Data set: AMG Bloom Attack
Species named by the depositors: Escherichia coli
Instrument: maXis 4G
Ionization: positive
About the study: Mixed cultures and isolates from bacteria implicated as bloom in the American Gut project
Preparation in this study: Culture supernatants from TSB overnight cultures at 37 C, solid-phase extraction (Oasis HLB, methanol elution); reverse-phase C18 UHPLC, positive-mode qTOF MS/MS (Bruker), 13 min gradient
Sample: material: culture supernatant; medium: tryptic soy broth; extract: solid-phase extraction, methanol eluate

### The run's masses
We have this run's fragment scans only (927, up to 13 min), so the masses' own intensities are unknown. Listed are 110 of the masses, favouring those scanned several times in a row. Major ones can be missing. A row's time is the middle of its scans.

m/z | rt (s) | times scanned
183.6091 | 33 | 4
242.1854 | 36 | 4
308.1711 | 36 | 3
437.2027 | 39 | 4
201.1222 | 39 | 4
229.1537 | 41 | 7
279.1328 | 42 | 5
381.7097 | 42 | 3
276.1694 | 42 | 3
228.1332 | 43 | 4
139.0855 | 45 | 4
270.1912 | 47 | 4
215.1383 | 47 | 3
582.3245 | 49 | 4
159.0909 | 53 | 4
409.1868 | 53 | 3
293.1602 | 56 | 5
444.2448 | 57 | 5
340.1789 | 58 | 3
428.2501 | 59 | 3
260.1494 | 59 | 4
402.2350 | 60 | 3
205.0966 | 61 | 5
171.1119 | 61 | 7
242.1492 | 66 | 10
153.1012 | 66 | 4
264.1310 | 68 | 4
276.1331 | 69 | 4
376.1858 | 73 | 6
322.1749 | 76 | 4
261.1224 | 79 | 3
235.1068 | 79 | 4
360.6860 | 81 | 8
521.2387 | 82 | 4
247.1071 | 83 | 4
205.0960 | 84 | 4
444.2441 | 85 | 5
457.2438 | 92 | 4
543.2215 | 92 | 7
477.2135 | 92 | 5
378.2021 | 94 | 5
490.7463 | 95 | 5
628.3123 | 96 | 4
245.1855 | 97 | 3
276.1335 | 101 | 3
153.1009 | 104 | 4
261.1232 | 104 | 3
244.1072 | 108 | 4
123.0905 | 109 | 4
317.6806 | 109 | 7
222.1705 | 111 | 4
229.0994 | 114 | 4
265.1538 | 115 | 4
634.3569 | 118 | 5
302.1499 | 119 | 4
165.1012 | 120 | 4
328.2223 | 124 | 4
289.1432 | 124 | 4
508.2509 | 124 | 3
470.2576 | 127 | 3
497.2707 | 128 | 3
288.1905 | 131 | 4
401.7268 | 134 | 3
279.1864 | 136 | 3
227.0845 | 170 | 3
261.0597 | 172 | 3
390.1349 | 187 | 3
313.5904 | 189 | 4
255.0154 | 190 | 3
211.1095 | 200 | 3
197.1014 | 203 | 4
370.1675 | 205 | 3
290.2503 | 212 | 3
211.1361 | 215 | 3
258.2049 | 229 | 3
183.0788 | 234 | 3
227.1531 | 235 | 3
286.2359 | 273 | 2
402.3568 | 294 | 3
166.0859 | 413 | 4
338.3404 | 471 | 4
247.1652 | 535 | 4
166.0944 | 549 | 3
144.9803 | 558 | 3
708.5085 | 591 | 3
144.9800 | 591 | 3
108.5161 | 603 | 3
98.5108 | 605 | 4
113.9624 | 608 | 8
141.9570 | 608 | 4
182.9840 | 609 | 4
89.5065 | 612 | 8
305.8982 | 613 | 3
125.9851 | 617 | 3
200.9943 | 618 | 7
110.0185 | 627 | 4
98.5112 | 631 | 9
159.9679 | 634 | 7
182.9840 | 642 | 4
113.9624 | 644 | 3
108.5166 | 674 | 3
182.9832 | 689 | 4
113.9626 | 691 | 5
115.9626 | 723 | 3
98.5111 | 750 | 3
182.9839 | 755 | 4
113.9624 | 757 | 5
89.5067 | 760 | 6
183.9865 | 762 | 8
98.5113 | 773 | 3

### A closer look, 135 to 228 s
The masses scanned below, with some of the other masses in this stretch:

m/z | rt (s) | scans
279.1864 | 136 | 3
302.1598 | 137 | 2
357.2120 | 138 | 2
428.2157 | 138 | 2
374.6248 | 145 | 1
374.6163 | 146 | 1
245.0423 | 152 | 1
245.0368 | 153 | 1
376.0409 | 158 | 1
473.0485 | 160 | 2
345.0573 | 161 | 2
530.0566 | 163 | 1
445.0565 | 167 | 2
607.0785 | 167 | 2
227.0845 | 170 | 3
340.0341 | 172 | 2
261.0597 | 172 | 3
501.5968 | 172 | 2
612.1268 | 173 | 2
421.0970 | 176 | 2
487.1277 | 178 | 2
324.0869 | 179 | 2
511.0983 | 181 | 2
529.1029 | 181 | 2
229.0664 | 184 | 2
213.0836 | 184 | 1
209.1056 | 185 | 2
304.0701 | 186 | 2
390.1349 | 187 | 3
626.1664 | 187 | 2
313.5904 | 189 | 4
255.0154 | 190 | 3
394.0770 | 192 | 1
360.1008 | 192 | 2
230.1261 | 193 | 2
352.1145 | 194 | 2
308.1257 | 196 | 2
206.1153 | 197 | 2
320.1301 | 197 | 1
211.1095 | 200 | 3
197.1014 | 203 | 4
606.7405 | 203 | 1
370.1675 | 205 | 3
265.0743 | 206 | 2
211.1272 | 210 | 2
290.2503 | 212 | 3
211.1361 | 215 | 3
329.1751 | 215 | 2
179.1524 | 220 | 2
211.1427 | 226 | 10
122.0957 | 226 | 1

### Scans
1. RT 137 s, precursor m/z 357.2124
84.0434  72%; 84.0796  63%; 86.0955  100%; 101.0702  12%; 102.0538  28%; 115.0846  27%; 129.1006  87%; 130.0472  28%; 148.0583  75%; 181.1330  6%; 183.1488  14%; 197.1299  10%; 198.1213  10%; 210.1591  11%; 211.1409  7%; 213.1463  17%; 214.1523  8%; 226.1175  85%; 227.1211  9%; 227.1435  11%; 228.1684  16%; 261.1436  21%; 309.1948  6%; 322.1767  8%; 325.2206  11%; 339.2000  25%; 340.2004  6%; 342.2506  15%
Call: Likely formula C16H28N4O5 ([M+H]+, ion C16H29N4O5+).
Assigned peaks: m/z 84.0434 C4H6NO+ | m/z 84.0796 C5H10N+ | m/z 86.0955 C5H12N+ | m/z 101.0702 C4H9N2O+ | m/z 102.0538 C4H8NO2+ | m/z 115.0846 C5H11N2O+ | m/z 129.1006 C6H13N2O+ | m/z 148.0583 C5H10NO4+ | m/z 181.1330 C10H17N2O+ | m/z 183.1488 C10H19N2O+ | m/z 198.1213 C9H16N3O2+ | m/z 210.1591 C11H20N3O+ | m/z 211.1409 C11H19N2O2+ | m/z 213.1463 C12H21O3+ | m/z 226.1175 C10H16N3O3+ | m/z 228.1684 C11H22N3O2+ | m/z 261.1436 C11H21N2O5+ | m/z 322.1767 C16H24N3O4+ | m/z 339.2000 C16H27N4O4+

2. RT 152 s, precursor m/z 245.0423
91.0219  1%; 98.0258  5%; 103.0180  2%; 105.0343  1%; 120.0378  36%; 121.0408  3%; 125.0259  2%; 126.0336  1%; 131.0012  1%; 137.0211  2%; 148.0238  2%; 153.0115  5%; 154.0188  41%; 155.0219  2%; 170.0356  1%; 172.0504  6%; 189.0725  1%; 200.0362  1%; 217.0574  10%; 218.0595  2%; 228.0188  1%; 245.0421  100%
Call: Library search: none. Candidate ion formulas, none certain: C11H8F3O3+, score 0.08.

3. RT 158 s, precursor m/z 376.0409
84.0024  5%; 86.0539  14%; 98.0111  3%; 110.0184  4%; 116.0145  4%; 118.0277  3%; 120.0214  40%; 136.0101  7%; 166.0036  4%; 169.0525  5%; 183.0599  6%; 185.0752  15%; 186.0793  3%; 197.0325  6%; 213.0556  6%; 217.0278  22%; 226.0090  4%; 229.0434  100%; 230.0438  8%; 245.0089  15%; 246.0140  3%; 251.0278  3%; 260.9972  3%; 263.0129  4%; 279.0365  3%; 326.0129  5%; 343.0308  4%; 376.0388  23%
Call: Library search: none. Candidate ion formulas, none certain: C16H11FN3O5S+, score 0.34.

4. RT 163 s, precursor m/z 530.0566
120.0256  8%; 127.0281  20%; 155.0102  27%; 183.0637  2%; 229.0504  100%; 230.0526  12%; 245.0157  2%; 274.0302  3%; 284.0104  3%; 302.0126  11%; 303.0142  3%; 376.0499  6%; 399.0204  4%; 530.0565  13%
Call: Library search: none. Candidate ion formulas, none certain: C15H22N3O14P2+, score 0.26.

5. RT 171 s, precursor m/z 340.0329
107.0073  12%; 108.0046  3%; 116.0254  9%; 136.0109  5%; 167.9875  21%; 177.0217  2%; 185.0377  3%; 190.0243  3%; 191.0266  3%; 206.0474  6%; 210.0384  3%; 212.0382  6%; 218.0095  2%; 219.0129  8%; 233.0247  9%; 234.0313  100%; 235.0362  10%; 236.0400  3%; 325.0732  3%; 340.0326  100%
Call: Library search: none. No formula scored well.

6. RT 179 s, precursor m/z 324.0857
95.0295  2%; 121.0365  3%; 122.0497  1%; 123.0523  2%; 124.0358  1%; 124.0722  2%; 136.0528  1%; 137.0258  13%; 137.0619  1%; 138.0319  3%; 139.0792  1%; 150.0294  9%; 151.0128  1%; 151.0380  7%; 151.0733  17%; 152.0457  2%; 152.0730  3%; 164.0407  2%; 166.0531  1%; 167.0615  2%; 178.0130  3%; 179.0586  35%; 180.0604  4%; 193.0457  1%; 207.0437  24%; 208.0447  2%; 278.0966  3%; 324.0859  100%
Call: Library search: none. Candidate ion formulas, none certain: C10H18N3O7S+, score 0.12.

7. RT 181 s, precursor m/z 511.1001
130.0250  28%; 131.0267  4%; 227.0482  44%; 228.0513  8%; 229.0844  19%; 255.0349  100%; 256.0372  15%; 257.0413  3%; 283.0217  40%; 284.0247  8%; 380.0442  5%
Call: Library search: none. Candidate ion formulas, none certain: C21H23N2O11S+, score 0.08.

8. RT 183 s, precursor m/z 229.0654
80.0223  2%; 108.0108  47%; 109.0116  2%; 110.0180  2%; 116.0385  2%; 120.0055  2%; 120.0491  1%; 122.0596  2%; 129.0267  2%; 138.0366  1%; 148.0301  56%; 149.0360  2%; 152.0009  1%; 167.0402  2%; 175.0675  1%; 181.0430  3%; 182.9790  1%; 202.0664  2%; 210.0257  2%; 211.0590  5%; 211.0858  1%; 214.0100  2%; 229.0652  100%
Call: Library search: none. Candidate ion formulas, none certain: C9H13N2O3S+, score 0.10.

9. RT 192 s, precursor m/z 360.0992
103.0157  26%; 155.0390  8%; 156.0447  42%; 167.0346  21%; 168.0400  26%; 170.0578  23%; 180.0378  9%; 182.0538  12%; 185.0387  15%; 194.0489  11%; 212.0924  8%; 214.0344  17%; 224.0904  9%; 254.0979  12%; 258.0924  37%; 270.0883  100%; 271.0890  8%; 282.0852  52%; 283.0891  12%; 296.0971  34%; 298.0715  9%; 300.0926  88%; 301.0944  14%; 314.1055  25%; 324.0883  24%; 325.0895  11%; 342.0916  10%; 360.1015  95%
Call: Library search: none. No formula scored well.

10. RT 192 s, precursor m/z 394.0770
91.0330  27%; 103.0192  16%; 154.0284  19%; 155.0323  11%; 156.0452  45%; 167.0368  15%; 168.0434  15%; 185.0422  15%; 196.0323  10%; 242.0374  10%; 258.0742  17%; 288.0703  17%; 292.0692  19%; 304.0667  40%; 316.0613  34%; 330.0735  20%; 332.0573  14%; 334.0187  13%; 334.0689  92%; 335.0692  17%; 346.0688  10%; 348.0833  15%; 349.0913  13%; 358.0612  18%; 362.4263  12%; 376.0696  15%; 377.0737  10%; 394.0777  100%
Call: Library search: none. Candidate ion formulas, none certain: C21H11F3N3O2+, score 0.41. Precursor loses CH4S to 346.0688.

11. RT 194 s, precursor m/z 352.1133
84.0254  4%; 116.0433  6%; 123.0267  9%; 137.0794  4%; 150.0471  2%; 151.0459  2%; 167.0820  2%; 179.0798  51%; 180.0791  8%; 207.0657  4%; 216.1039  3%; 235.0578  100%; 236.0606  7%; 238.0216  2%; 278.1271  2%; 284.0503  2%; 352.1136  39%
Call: C16H19FN3O3S+ fits the precursor's mass; [M+H]+ of C16H18FN3O3S. Structure not assigned.
Assigned peaks: m/z 116.0433 C3H6N3O2+ | m/z 137.0794 C6H14FS+ | m/z 235.0578 C13H12FOS+ | m/z 352.1136 C16H19FN3O3S+ precursor

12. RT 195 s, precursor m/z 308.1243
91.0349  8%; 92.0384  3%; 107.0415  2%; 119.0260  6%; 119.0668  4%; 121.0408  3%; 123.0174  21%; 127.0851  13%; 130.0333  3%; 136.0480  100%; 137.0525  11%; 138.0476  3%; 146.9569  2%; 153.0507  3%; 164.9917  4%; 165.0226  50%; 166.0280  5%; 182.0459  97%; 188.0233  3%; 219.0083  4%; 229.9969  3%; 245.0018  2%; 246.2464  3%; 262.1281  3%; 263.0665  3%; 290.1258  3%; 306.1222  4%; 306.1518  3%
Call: Ion formula probably C17H19NNaO3+. Another ion of the same compound would help confirm this.

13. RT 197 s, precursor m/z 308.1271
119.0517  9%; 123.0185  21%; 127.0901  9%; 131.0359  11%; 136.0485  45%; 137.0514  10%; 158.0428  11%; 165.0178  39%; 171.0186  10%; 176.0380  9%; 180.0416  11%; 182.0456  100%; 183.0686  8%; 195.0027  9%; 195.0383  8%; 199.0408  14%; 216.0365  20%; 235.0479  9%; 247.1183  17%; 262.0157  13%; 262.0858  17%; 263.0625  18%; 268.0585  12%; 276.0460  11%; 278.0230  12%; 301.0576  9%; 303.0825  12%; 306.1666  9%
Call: Ion formula probably C17H19NNaO3+. Another ion of the same compound would help confirm this.

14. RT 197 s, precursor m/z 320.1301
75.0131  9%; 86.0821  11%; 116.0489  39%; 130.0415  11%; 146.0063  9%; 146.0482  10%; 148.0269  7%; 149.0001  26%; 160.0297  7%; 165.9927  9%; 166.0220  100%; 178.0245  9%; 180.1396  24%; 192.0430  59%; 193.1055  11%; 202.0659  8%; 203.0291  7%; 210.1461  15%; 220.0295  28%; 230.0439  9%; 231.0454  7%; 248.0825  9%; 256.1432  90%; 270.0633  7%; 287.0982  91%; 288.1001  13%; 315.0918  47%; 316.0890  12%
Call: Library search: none. No formula scored well. Fragments with one fitting formula: 166.0220 C6H4N3O3+, 116.0489 C8H6N+.

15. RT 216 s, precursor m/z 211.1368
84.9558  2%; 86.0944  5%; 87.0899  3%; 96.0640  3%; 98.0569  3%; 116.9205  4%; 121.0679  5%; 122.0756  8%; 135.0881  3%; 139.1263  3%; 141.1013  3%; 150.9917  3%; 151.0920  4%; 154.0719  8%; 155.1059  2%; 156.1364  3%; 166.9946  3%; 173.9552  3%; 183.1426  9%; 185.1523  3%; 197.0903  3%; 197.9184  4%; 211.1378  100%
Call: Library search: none. No formula scored well.

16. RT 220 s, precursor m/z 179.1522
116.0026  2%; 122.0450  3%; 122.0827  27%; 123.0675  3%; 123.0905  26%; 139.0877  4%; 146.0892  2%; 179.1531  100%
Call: Likely formula C11H18N2 ([M+H]+, ion C11H19N2+).
Assigned peaks: m/z 123.0905 C7H11N2+ | m/z 179.1531 C11H19N2+ precursor

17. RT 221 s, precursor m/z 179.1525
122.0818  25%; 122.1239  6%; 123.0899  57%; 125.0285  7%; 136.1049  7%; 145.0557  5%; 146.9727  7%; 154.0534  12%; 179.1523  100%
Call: Likely formula C11H18N2 ([M+H]+, ion C11H19N2+). This scan alone may not settle the call.
Structure candidates for C11H18N2 [M+H]+, most likely first: Cc1cnc(C)c(CCC(C)C)n1: 26% | 3,5-dimethyl-2-(3-methylbutyl)pyrazine, Cc1cnc(CCC(C)C)c(C)n1: 10% | 5-Isopentyl-2,3-dimethylpyrazine, Cc1ncc(CCC(C)C)nc1C: 6% | 3,5-dimethyl-2-pentylpyrazine, CCCCCc1ncc(C)nc1C: 3% | other: 55%
Assigned peaks: m/z 123.0899 C7H11N2+ | m/z 179.1523 C11H19N2+ precursor

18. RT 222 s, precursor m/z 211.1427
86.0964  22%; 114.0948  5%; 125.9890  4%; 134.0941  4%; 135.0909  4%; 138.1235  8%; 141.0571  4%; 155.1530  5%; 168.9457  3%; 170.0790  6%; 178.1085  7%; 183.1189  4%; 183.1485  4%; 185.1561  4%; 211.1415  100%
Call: Tentatively Cyclo(proline-leucine), CC(C)CC1NC(=O)C2CCCN2C1=O or a related isomer (C11H18N2O2, [M+H]+).
Structure candidates for C11H18N2O2 [M+H]+, most likely first: Cyclo(proline-leucine), CC(C)CC1NC(=O)C2CCCN2C1=O: 39% | CCCCC1NC(=O)C2CCCN2C1=O: 6% | other: 55%
Assigned peaks: m/z 86.0964 C5H12N+ | m/z 134.0941 C9H12N+ | m/z 135.0909 C8H11N2+ | m/z 155.1530 C9H19N2+ | m/z 183.1485 C10H19N2O+ | m/z 211.1415 C11H19N2O2+ precursor

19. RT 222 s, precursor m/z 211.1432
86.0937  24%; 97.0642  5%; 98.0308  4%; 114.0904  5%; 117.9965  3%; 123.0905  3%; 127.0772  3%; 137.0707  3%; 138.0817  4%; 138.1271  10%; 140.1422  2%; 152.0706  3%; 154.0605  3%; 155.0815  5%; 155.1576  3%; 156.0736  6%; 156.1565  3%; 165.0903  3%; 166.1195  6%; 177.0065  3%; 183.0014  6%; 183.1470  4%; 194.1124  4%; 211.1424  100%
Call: Composition C11H19N2O2+; not identified further. This scan alone may not settle the call.

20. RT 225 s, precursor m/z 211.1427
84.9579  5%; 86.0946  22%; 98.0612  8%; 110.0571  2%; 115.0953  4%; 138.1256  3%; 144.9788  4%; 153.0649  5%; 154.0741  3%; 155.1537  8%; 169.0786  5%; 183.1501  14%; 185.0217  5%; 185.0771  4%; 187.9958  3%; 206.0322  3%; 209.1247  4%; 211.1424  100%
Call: Likely formula C11H18N2O2 ([M+H]+, ion C11H19N2O2+).

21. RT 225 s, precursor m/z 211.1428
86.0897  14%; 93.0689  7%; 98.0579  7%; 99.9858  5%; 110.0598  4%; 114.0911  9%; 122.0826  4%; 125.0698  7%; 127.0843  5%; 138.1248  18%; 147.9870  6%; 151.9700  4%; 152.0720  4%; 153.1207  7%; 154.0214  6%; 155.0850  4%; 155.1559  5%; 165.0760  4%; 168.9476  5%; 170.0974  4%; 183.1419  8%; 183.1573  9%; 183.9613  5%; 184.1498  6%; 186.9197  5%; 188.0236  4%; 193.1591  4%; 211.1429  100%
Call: Ion formula probably C11H19N2O2+.

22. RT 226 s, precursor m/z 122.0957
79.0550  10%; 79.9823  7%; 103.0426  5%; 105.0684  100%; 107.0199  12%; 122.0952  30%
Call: Composition C8H12N+; not identified further.
Assigned peaks: m/z 79.0550 C6H7+ | m/z 105.0684 C8H9+ | m/z 122.0952 C8H12N+ precursor

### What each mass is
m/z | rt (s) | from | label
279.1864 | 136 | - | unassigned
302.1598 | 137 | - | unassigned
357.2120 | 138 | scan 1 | probably C16H28N4O5 [M+H]+
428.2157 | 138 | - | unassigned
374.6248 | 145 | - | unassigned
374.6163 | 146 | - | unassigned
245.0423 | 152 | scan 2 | unassigned
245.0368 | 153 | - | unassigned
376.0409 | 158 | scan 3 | unassigned
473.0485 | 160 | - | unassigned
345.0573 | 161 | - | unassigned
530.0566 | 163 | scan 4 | unassigned
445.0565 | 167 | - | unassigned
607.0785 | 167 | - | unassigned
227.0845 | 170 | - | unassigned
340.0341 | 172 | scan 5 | unassigned
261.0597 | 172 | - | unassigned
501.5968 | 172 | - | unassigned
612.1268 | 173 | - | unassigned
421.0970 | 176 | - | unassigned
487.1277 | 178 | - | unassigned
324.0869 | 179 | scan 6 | unassigned
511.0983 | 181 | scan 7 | unassigned
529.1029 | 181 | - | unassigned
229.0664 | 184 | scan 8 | unassigned
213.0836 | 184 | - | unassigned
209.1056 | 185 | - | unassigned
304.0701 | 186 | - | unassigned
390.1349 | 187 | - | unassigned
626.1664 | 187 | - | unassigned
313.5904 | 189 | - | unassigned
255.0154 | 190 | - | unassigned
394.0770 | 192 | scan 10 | unassigned
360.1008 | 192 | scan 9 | unassigned
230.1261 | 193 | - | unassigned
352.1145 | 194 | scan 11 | probably C16H18FN3O3S [M+H]+
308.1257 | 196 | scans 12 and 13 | tentatively C17H19NNaO3+
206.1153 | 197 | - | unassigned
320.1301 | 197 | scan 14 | unassigned
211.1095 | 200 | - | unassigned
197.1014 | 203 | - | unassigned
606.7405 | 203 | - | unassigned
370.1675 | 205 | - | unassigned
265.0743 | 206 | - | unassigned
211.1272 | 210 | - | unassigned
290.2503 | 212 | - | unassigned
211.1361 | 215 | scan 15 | unassigned
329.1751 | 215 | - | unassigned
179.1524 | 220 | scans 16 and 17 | probably C11H18N2 [M+H]+
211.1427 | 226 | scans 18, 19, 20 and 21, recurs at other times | tentatively Cyclo(proline-leucine) or an isomer, C11H18N2O2 [M+H]+ (perhaps background, or a peak's tail)
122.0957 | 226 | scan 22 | C8H12N+